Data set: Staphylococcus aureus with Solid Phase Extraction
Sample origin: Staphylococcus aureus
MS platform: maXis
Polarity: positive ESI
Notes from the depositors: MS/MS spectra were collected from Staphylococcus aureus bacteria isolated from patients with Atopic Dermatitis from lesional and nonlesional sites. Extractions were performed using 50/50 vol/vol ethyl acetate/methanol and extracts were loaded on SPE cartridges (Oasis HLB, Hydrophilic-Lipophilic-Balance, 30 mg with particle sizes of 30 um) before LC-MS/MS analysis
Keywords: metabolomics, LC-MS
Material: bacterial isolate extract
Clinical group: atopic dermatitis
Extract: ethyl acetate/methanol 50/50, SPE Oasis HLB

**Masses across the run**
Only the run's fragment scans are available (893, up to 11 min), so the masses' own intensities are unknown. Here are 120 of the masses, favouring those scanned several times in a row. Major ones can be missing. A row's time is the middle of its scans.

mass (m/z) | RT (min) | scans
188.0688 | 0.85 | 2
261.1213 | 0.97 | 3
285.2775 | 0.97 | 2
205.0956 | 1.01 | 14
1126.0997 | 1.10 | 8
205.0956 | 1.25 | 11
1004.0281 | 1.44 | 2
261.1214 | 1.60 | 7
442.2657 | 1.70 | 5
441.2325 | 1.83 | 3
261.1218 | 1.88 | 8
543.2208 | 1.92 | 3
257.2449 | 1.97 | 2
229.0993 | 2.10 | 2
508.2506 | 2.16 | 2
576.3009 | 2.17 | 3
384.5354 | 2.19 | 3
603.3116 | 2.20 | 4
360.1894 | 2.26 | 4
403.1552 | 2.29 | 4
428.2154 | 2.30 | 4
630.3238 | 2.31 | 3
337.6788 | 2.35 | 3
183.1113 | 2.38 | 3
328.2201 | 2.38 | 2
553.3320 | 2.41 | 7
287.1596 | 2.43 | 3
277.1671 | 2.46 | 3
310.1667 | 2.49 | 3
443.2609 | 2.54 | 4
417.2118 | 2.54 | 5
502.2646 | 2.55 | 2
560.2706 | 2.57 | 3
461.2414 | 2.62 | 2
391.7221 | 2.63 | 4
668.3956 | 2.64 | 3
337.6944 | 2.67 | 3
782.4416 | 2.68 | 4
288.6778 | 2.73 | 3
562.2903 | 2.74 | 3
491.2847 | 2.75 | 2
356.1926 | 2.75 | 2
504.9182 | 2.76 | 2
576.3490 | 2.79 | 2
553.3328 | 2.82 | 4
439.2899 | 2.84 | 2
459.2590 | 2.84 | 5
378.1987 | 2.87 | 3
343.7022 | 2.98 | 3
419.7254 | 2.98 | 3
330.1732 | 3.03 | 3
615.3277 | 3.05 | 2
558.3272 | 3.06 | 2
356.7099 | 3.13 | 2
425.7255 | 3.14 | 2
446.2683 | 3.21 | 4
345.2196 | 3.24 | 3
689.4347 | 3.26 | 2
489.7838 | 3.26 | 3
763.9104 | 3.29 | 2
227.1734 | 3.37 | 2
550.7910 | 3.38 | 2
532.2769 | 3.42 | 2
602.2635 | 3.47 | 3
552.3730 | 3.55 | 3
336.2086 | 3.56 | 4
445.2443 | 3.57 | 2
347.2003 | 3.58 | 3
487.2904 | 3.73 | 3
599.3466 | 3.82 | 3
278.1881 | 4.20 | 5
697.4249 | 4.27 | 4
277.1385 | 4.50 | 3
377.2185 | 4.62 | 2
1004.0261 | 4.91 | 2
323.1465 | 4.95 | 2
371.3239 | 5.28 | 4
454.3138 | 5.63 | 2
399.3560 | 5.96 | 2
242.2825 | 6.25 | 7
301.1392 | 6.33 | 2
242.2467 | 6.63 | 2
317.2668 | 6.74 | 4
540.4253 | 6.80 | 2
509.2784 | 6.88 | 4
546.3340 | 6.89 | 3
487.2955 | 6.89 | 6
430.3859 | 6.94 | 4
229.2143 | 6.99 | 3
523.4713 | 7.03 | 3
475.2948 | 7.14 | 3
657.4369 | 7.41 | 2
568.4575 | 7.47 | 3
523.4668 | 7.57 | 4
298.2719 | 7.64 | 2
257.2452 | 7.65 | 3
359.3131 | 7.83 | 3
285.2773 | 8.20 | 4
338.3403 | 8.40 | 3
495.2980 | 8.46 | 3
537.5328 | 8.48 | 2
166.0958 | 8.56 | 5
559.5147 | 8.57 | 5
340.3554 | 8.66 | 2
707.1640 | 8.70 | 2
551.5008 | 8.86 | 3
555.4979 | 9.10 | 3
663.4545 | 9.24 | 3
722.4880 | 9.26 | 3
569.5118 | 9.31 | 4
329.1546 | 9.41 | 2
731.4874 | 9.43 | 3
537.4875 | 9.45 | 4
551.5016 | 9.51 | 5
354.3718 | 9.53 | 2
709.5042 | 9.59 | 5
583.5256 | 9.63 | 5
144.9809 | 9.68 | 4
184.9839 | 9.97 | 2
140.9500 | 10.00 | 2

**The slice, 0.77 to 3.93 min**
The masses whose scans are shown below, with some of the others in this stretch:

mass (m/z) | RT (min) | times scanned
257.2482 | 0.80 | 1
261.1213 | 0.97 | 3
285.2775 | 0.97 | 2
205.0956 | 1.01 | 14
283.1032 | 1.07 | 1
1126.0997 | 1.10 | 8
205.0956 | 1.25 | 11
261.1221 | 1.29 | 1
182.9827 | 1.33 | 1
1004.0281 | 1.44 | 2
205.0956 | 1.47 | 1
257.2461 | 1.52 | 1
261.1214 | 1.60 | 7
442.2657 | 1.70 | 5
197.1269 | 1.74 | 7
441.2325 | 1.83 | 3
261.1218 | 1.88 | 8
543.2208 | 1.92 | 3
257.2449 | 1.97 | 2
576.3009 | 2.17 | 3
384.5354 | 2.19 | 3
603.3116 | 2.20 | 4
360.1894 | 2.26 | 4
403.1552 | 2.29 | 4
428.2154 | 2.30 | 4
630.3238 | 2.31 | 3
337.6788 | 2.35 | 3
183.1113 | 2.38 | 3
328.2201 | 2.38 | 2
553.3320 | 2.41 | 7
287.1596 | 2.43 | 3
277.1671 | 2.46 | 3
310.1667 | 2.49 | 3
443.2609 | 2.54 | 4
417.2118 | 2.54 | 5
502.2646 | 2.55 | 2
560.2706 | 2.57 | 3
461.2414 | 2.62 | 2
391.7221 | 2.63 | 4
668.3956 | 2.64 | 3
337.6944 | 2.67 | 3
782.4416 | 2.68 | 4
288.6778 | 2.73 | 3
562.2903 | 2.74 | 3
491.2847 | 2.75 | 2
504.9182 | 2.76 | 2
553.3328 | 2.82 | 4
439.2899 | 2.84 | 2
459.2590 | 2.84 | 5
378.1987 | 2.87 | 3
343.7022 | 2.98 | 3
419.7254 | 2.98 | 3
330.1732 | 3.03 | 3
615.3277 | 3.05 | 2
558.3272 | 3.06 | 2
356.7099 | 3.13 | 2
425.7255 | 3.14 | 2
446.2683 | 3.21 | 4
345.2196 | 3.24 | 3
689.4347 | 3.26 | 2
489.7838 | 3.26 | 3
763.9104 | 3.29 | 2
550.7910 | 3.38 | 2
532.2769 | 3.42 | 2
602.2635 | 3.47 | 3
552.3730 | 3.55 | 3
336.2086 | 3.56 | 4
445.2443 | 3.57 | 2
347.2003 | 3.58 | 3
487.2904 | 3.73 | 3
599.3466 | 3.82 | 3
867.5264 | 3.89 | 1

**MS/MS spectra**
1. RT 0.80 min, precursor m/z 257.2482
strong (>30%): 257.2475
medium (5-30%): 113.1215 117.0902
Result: C16H33O2+; most likely C16H32O2 as [M+H]+. No structure assigned. This scan alone may not settle the call.
Peak assignments:
257.2475: C16H33O2+ precursor
117.0902: C6H13O2+
Ranked candidates for C16H32O2 [M+H]+:
Butyl laurate, CCCCCCCCCCCC(=O)OCCCC: 0.34
2-methylpropyl dodecanoate, CCCCCCCCCCCC(=O)OCC(C)C: 0.04
not listed: 0.62

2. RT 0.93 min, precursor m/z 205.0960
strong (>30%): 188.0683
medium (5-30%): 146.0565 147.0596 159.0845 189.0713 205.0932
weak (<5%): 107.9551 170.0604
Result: [M+H]+ of C11H12N2O2, probably Tryptophan, NC(Cc1c[nH]c2ccccc12)C(=O)O. Class: Indoles and derivatives. This scan alone may not settle the call.
Peak assignments:
188.0683: C11H10NO2+
170.0604: C11H8NO+
Ranked candidates for C11H12N2O2 [M+H]+:
Tryptophan, NC(Cc1c[nH]c2ccccc12)C(=O)O: 0.90
not listed: 0.10

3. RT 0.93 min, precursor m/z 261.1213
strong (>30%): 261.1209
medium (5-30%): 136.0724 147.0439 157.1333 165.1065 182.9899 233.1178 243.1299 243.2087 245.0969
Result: Ion formula probably C14H17N2O3+. This scan alone may not settle the call.

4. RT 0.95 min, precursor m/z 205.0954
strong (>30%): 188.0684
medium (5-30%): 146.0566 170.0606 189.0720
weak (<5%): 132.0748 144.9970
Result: [M+H]+ of C11H12N2O2, probably Tryptophan, NC(Cc1c[nH]c2ccccc12)C(=O)O. Class: Indoles and derivatives.
Peak assignments:
188.0684: C11H10NO2+
170.0606: C11H8NO+
Ranked candidates for C11H12N2O2 [M+H]+:
Tryptophan, NC(Cc1c[nH]c2ccccc12)C(=O)O: 0.77
not listed: 0.23

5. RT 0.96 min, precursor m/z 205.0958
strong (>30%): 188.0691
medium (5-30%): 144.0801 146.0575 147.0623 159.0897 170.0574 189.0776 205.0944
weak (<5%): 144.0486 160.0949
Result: [M+H]+ of C11H12N2O2, probably Tryptophan, NC(Cc1c[nH]c2ccccc12)C(=O)O. Class: Indoles and derivatives. This scan alone may not settle the call.
Peak assignments:
205.0944: C11H13N2O2+ precursor
188.0691: C11H10NO2+
159.0897: C10H11N2+ tryptophan immonium
144.0801: C10H10N+
Ranked candidates for C11H12N2O2 [M+H]+:
Tryptophan, NC(Cc1c[nH]c2ccccc12)C(=O)O: 0.72
not listed: 0.28

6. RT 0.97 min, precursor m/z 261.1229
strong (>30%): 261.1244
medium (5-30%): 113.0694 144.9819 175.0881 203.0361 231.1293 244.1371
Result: Ion formula probably C14H17N2O3+. This scan alone may not settle the call.

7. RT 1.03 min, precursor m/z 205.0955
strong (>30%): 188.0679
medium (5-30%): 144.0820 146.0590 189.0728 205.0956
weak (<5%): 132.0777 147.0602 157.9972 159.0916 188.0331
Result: [M+H]+ of C11H12N2O2, probably Tryptophan, NC(Cc1c[nH]c2ccccc12)C(=O)O. Class: Indoles and derivatives.
Peak assignments:
205.0956: C11H13N2O2+ precursor
188.0679: C11H10NO2+
146.0590: C9H8NO+
144.0820: C10H10N+
Ranked candidates for C11H12N2O2 [M+H]+:
Tryptophan, NC(Cc1c[nH]c2ccccc12)C(=O)O: 0.83
not listed: 0.17

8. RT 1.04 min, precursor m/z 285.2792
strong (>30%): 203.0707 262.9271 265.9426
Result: Ion formula probably C18H37O2+.

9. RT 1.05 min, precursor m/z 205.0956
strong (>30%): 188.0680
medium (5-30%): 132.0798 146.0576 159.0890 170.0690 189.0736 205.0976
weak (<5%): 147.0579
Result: [M+H]+ of C11H12N2O2, probably Tryptophan, NC(Cc1c[nH]c2ccccc12)C(=O)O. This scan alone may not settle the call.
Peak assignments:
205.0976: C11H13N2O2+ precursor
188.0680: C11H10NO2+
132.0798: C9H10N+ from *Cc1c[nH]c2ccccc12
Ranked candidates for C11H12N2O2 [M+H]+:
Tryptophan, NC(Cc1c[nH]c2ccccc12)C(=O)O: 0.72
not listed: 0.28

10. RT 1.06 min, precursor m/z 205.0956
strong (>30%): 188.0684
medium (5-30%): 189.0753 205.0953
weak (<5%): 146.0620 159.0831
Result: C11H13N2O2+; most likely C11H12N2O2 as [M+H]+. No structure assigned. This scan alone may not settle the call.
Peak assignments:
205.0953: C11H13N2O2+ precursor
188.0684: C11H10NO2+
Ranked candidates for C11H12N2O2 [M+H]+:
Tryptophan, NC(Cc1c[nH]c2ccccc12)C(=O)O: 0.32
not listed: 0.68

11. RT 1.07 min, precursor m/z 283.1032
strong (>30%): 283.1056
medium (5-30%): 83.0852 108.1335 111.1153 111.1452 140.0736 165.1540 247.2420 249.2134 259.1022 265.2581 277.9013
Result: Ion formula probably C14H16N2NaO3+. This ion alone may not settle the call.

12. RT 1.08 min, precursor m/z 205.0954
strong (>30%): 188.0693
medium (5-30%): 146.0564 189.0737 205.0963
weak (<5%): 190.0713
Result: Tentatively Tryptophan, NC(Cc1c[nH]c2ccccc12)C(=O)O or a related isomer (C11H12N2O2, [M+H]+). This scan alone may not settle the call.
Peak assignments:
205.0963: C11H13N2O2+ precursor
188.0693: C11H10NO2+
Ranked candidates for C11H12N2O2 [M+H]+:
Tryptophan, NC(Cc1c[nH]c2ccccc12)C(=O)O: 0.41
2-(1H-indol-3-ylmethylamino)acetic acid, O=C(O)CNCc1c[nH]c2ccccc12: 0.09
not listed: 0.50

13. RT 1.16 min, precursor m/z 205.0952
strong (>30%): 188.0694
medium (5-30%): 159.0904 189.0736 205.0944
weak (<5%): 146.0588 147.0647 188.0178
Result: [M+H]+ of C11H12N2O2, probably Tryptophan, NC(Cc1c[nH]c2ccccc12)C(=O)O. This scan alone may not settle the call.
Peak assignments:
205.0944: C11H13N2O2+ precursor
188.0694: C11H10NO2+
159.0904: C10H11N2+ tryptophan immonium
146.0588: C9H8NO+
Ranked candidates for C11H12N2O2 [M+H]+:
Tryptophan, NC(Cc1c[nH]c2ccccc12)C(=O)O: 0.79
not listed: 0.21

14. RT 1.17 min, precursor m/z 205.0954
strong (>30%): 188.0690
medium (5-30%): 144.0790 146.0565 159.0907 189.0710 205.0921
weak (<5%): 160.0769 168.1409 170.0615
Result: [M+H]+ of C11H12N2O2, probably Tryptophan, NC(Cc1c[nH]c2ccccc12)C(=O)O. This scan alone may not settle the call.
Peak assignments:
188.0690: C11H10NO2+
159.0907: C10H11N2+ tryptophan immonium
144.0790: C10H10N+
Ranked candidates for C11H12N2O2 [M+H]+:
Tryptophan, NC(Cc1c[nH]c2ccccc12)C(=O)O: 0.72
not listed: 0.28

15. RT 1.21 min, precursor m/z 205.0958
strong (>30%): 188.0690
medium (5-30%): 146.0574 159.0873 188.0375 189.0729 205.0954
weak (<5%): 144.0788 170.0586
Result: [M+H]+ of C11H12N2O2, probably Tryptophan, NC(Cc1c[nH]c2ccccc12)C(=O)O. Class: Indoles and derivatives.
Peak assignments:
205.0954: C11H13N2O2+ precursor
188.0690: C11H10NO2+
170.0586: C11H8NO+
Ranked candidates for C11H12N2O2 [M+H]+:
Tryptophan, NC(Cc1c[nH]c2ccccc12)C(=O)O: 0.78
not listed: 0.22

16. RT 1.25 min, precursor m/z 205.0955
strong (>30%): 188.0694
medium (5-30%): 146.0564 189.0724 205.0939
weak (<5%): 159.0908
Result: [M+H]+ of C11H12N2O2, probably Tryptophan, NC(Cc1c[nH]c2ccccc12)C(=O)O.
Peak assignments:
205.0939: C11H13N2O2+ precursor
188.0694: C11H10NO2+
159.0908: C10H11N2+ tryptophan immonium
Ranked candidates for C11H12N2O2 [M+H]+:
Tryptophan, NC(Cc1c[nH]c2ccccc12)C(=O)O: 0.78
not listed: 0.22

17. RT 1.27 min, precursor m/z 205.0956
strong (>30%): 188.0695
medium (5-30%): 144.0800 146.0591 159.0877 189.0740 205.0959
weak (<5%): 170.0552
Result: [M+H]+ of C11H12N2O2, probably Tryptophan, NC(Cc1c[nH]c2ccccc12)C(=O)O. Class: Indoles and derivatives.
Peak assignments:
205.0959: C11H13N2O2+ precursor
188.0695: C11H10NO2+
146.0591: C9H8NO+
144.0800: C10H10N+
Ranked candidates for C11H12N2O2 [M+H]+:
Tryptophan, NC(Cc1c[nH]c2ccccc12)C(=O)O: 0.83
not listed: 0.17

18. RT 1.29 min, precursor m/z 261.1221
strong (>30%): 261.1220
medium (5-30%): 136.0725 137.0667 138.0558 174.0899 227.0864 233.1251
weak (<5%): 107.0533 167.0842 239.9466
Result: Composition C14H17N2O3+; not identified further. This scan alone may not settle the call.

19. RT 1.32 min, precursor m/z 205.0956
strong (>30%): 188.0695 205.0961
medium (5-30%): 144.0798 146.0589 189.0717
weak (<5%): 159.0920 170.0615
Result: [M+H]+ of C11H12N2O2, probably Tryptophan, NC(Cc1c[nH]c2ccccc12)C(=O)O. Class: Indoles and derivatives.
Peak assignments:
205.0961: C11H13N2O2+ precursor
188.0695: C11H10NO2+
159.0920: C10H11N2+ tryptophan immonium
146.0589: C9H8NO+
144.0798: C10H10N+
Ranked candidates for C11H12N2O2 [M+H]+:
Tryptophan, NC(Cc1c[nH]c2ccccc12)C(=O)O: 0.84
not listed: 0.16

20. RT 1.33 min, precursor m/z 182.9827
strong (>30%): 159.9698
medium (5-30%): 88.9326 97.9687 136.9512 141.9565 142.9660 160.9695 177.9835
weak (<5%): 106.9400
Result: Reads as inorganic or metal-containing ion.

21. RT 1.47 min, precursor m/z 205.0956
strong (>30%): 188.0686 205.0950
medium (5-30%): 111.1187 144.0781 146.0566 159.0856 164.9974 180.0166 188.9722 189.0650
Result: [M+H]+ of C11H12N2O2, probably Tryptophan, NC(Cc1c[nH]c2ccccc12)C(=O)O. Class: Indoles and derivatives. This scan alone may not settle the call.
Peak assignments:
205.0950: C11H13N2O2+ precursor
189.0650: C10H9N2O2+
188.0686: C11H10NO2+
Ranked candidates for C11H12N2O2 [M+H]+:
Tryptophan, NC(Cc1c[nH]c2ccccc12)C(=O)O: 0.79
not listed: 0.21

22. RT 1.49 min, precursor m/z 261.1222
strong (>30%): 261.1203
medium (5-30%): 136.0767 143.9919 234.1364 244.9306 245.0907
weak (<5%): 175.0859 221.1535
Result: Ion formula probably C14H17N2O3+.

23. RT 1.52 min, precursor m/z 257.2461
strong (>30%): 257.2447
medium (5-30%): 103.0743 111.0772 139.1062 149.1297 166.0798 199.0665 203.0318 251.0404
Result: Ion formula probably C16H33O2+.

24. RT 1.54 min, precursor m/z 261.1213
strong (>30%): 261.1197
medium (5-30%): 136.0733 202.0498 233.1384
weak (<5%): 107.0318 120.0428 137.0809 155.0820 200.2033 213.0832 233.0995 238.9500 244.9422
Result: Tentatively cyclo(tyrosyl-prolyl), O=C1NC(Cc2ccc(O)cc2)C(=O)N2CCCC12 or a related isomer (C14H16N2O3, [M+H]+). Class: Carboxylic acids and derivatives. This scan alone may not settle the call.
Peak assignments:
261.1197: C14H17N2O3+ precursor
202.0498: C11H8NO3+
155.0820: C7H11N2O2+
136.0733: C8H10NO+
120.0428: C7H6NO+

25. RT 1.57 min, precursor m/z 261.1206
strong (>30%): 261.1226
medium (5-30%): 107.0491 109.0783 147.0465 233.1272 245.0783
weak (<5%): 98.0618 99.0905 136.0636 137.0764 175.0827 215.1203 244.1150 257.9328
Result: Composition C14H17N2O3+; not identified further. This scan alone may not settle the call.

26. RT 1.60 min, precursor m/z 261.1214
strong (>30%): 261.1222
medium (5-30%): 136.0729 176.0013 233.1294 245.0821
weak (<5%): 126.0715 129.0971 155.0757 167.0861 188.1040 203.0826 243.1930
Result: Composition C14H17N2O3+; not identified further. This scan alone may not settle the call.

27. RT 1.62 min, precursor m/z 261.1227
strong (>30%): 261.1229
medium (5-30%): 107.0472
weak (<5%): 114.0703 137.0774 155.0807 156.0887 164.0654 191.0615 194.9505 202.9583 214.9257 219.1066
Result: Ion formula probably C14H17N2O3+.

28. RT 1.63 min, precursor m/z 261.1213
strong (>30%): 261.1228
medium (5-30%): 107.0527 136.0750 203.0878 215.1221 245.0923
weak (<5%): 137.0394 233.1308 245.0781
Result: Composition C14H17N2O3+; not identified further. This scan alone may not settle the call.

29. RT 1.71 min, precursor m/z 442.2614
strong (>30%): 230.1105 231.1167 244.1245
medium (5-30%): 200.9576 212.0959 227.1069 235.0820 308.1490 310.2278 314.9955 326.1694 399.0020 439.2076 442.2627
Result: C20H36N5O6+; most likely C20H35N5O6 as [M+H]+. No structure assigned. This scan alone may not settle the call.
Peak assignments:
442.2627: C20H36N5O6+ precursor
326.1694: C15H24N3O5+
308.1490: C16H22NO5+
244.1245: C5H18N5O6+
235.0820: C10H11N4O3+
227.1069: C15H15O2+
Ranked candidates for C20H35N5O6 [M+H]+:
CCC(C)C(N)C(=O)NC(C(=O)N1CCCC1C(=O)NC(CC(N)=O)C(=O)O)C(C)C (in silico): 0.08
CC(C)CC(N)C(=O)NC(C(=O)N1CCCC1C(=O)NC(CC(N)=O)C(=O)O)C(C)C (in silico): 0.04
not listed: 0.88

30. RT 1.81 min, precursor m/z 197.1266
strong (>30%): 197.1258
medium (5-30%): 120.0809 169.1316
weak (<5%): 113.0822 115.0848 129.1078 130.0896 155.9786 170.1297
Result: Ion formula probably C10H17N2O2+. This scan alone may not settle the call.
Peak assignments:
197.1258: C10H17N2O2+ precursor
169.1316: C9H17N2O+
120.0809: C8H10N+
115.0848: C5H11N2O+

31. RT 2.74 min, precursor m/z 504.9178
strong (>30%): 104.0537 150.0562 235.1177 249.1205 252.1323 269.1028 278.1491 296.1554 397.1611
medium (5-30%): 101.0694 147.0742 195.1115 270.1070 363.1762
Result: By mass alone: 147.0742 C5H11N2O3+, 101.0694 C4H9N2O+.

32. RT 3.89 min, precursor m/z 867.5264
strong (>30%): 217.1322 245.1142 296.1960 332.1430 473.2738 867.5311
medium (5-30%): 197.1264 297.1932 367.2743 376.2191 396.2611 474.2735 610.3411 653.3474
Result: C45H71N8O9+; most likely C45H70N8O9 as [M+H]+. No structure assigned. This scan alone may not settle the call.
Peak assignments:
867.5311: C45H71N8O9+ precursor
296.1960: C15H26N3O3+
217.1322: C13H17N2O+

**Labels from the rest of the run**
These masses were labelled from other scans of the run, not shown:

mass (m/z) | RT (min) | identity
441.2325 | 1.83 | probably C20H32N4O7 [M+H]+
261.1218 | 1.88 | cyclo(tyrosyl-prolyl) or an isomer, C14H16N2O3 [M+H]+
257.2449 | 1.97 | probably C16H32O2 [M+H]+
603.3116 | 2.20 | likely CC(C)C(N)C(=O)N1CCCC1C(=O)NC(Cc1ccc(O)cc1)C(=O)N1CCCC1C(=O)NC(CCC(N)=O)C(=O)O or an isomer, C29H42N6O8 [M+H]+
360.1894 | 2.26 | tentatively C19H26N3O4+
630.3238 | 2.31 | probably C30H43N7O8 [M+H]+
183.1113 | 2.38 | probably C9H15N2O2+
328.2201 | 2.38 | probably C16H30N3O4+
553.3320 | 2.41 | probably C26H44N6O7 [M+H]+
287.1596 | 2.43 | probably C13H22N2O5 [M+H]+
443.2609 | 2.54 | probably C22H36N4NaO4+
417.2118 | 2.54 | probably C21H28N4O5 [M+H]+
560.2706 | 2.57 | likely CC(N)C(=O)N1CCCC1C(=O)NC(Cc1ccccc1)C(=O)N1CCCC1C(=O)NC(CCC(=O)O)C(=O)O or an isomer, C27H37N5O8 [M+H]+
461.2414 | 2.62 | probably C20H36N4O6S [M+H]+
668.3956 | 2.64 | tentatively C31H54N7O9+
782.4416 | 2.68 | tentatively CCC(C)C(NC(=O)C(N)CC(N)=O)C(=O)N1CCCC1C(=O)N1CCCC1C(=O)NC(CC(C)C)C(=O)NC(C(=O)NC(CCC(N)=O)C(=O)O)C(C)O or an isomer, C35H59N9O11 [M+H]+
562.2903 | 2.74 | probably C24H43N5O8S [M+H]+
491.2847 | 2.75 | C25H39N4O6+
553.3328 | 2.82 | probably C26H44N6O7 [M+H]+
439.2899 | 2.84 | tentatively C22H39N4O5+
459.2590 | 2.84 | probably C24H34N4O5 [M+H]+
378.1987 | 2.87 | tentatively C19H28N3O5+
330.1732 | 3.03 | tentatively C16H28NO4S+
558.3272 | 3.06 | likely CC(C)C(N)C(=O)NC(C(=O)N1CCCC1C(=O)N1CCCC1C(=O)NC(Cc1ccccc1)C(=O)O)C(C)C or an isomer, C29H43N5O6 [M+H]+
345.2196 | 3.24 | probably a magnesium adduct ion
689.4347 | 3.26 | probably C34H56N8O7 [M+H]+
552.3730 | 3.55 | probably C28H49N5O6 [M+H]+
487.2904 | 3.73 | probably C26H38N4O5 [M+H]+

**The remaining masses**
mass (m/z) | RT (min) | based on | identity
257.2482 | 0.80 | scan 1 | probably C16H32O2 [M+H]+
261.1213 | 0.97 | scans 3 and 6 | tentatively C14H17N2O3+
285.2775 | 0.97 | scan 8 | tentatively C18H37O2+
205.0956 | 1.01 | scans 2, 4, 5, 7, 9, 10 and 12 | likely Tryptophan, C11H12N2O2 [M+H]+
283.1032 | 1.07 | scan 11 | tentatively C14H16N2NaO3+
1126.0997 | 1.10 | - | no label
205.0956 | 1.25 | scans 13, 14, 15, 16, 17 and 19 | likely Tryptophan, C11H12N2O2 [M+H]+
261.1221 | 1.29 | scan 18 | probably C14H17N2O3+
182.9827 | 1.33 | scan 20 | probably an inorganic or metal-containing ion
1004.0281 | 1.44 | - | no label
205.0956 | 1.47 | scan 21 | likely Tryptophan, C11H12N2O2 [M+H]+
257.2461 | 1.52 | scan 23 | tentatively C16H33O2+
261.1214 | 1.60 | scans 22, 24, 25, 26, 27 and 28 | tentatively cyclo(tyrosyl-prolyl) or an isomer, C14H16N2O3 [M+H]+
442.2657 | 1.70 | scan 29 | probably C20H35N5O6 [M+H]+
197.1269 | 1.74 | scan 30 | tentatively C10H17N2O2+
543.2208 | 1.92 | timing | probably [2M+Na]+ of the molecule that gives 261.1218 (cyclo(tyrosyl-prolyl) or an isomer)
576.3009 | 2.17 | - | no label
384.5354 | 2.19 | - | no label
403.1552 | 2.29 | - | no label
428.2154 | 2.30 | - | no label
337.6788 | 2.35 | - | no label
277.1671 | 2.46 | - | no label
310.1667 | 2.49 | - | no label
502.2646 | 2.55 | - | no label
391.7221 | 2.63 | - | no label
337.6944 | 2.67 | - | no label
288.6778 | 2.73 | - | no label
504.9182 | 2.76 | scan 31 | no label
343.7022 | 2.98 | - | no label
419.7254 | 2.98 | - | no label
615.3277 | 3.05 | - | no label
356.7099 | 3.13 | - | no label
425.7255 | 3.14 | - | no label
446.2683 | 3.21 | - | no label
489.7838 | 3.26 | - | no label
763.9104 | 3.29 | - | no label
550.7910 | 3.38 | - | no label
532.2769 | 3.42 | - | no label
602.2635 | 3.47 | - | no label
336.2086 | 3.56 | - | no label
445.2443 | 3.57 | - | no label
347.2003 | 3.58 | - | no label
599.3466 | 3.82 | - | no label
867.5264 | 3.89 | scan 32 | probably C45H70N8O9 [M+H]+

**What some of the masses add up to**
- At 1.88 min, 2 masses probably come from one molecule, cyclo(tyrosyl-prolyl) or an isomer (C14H16N2O3): 261.1218 [M+H]+ and 543.2208 [2M+Na]+.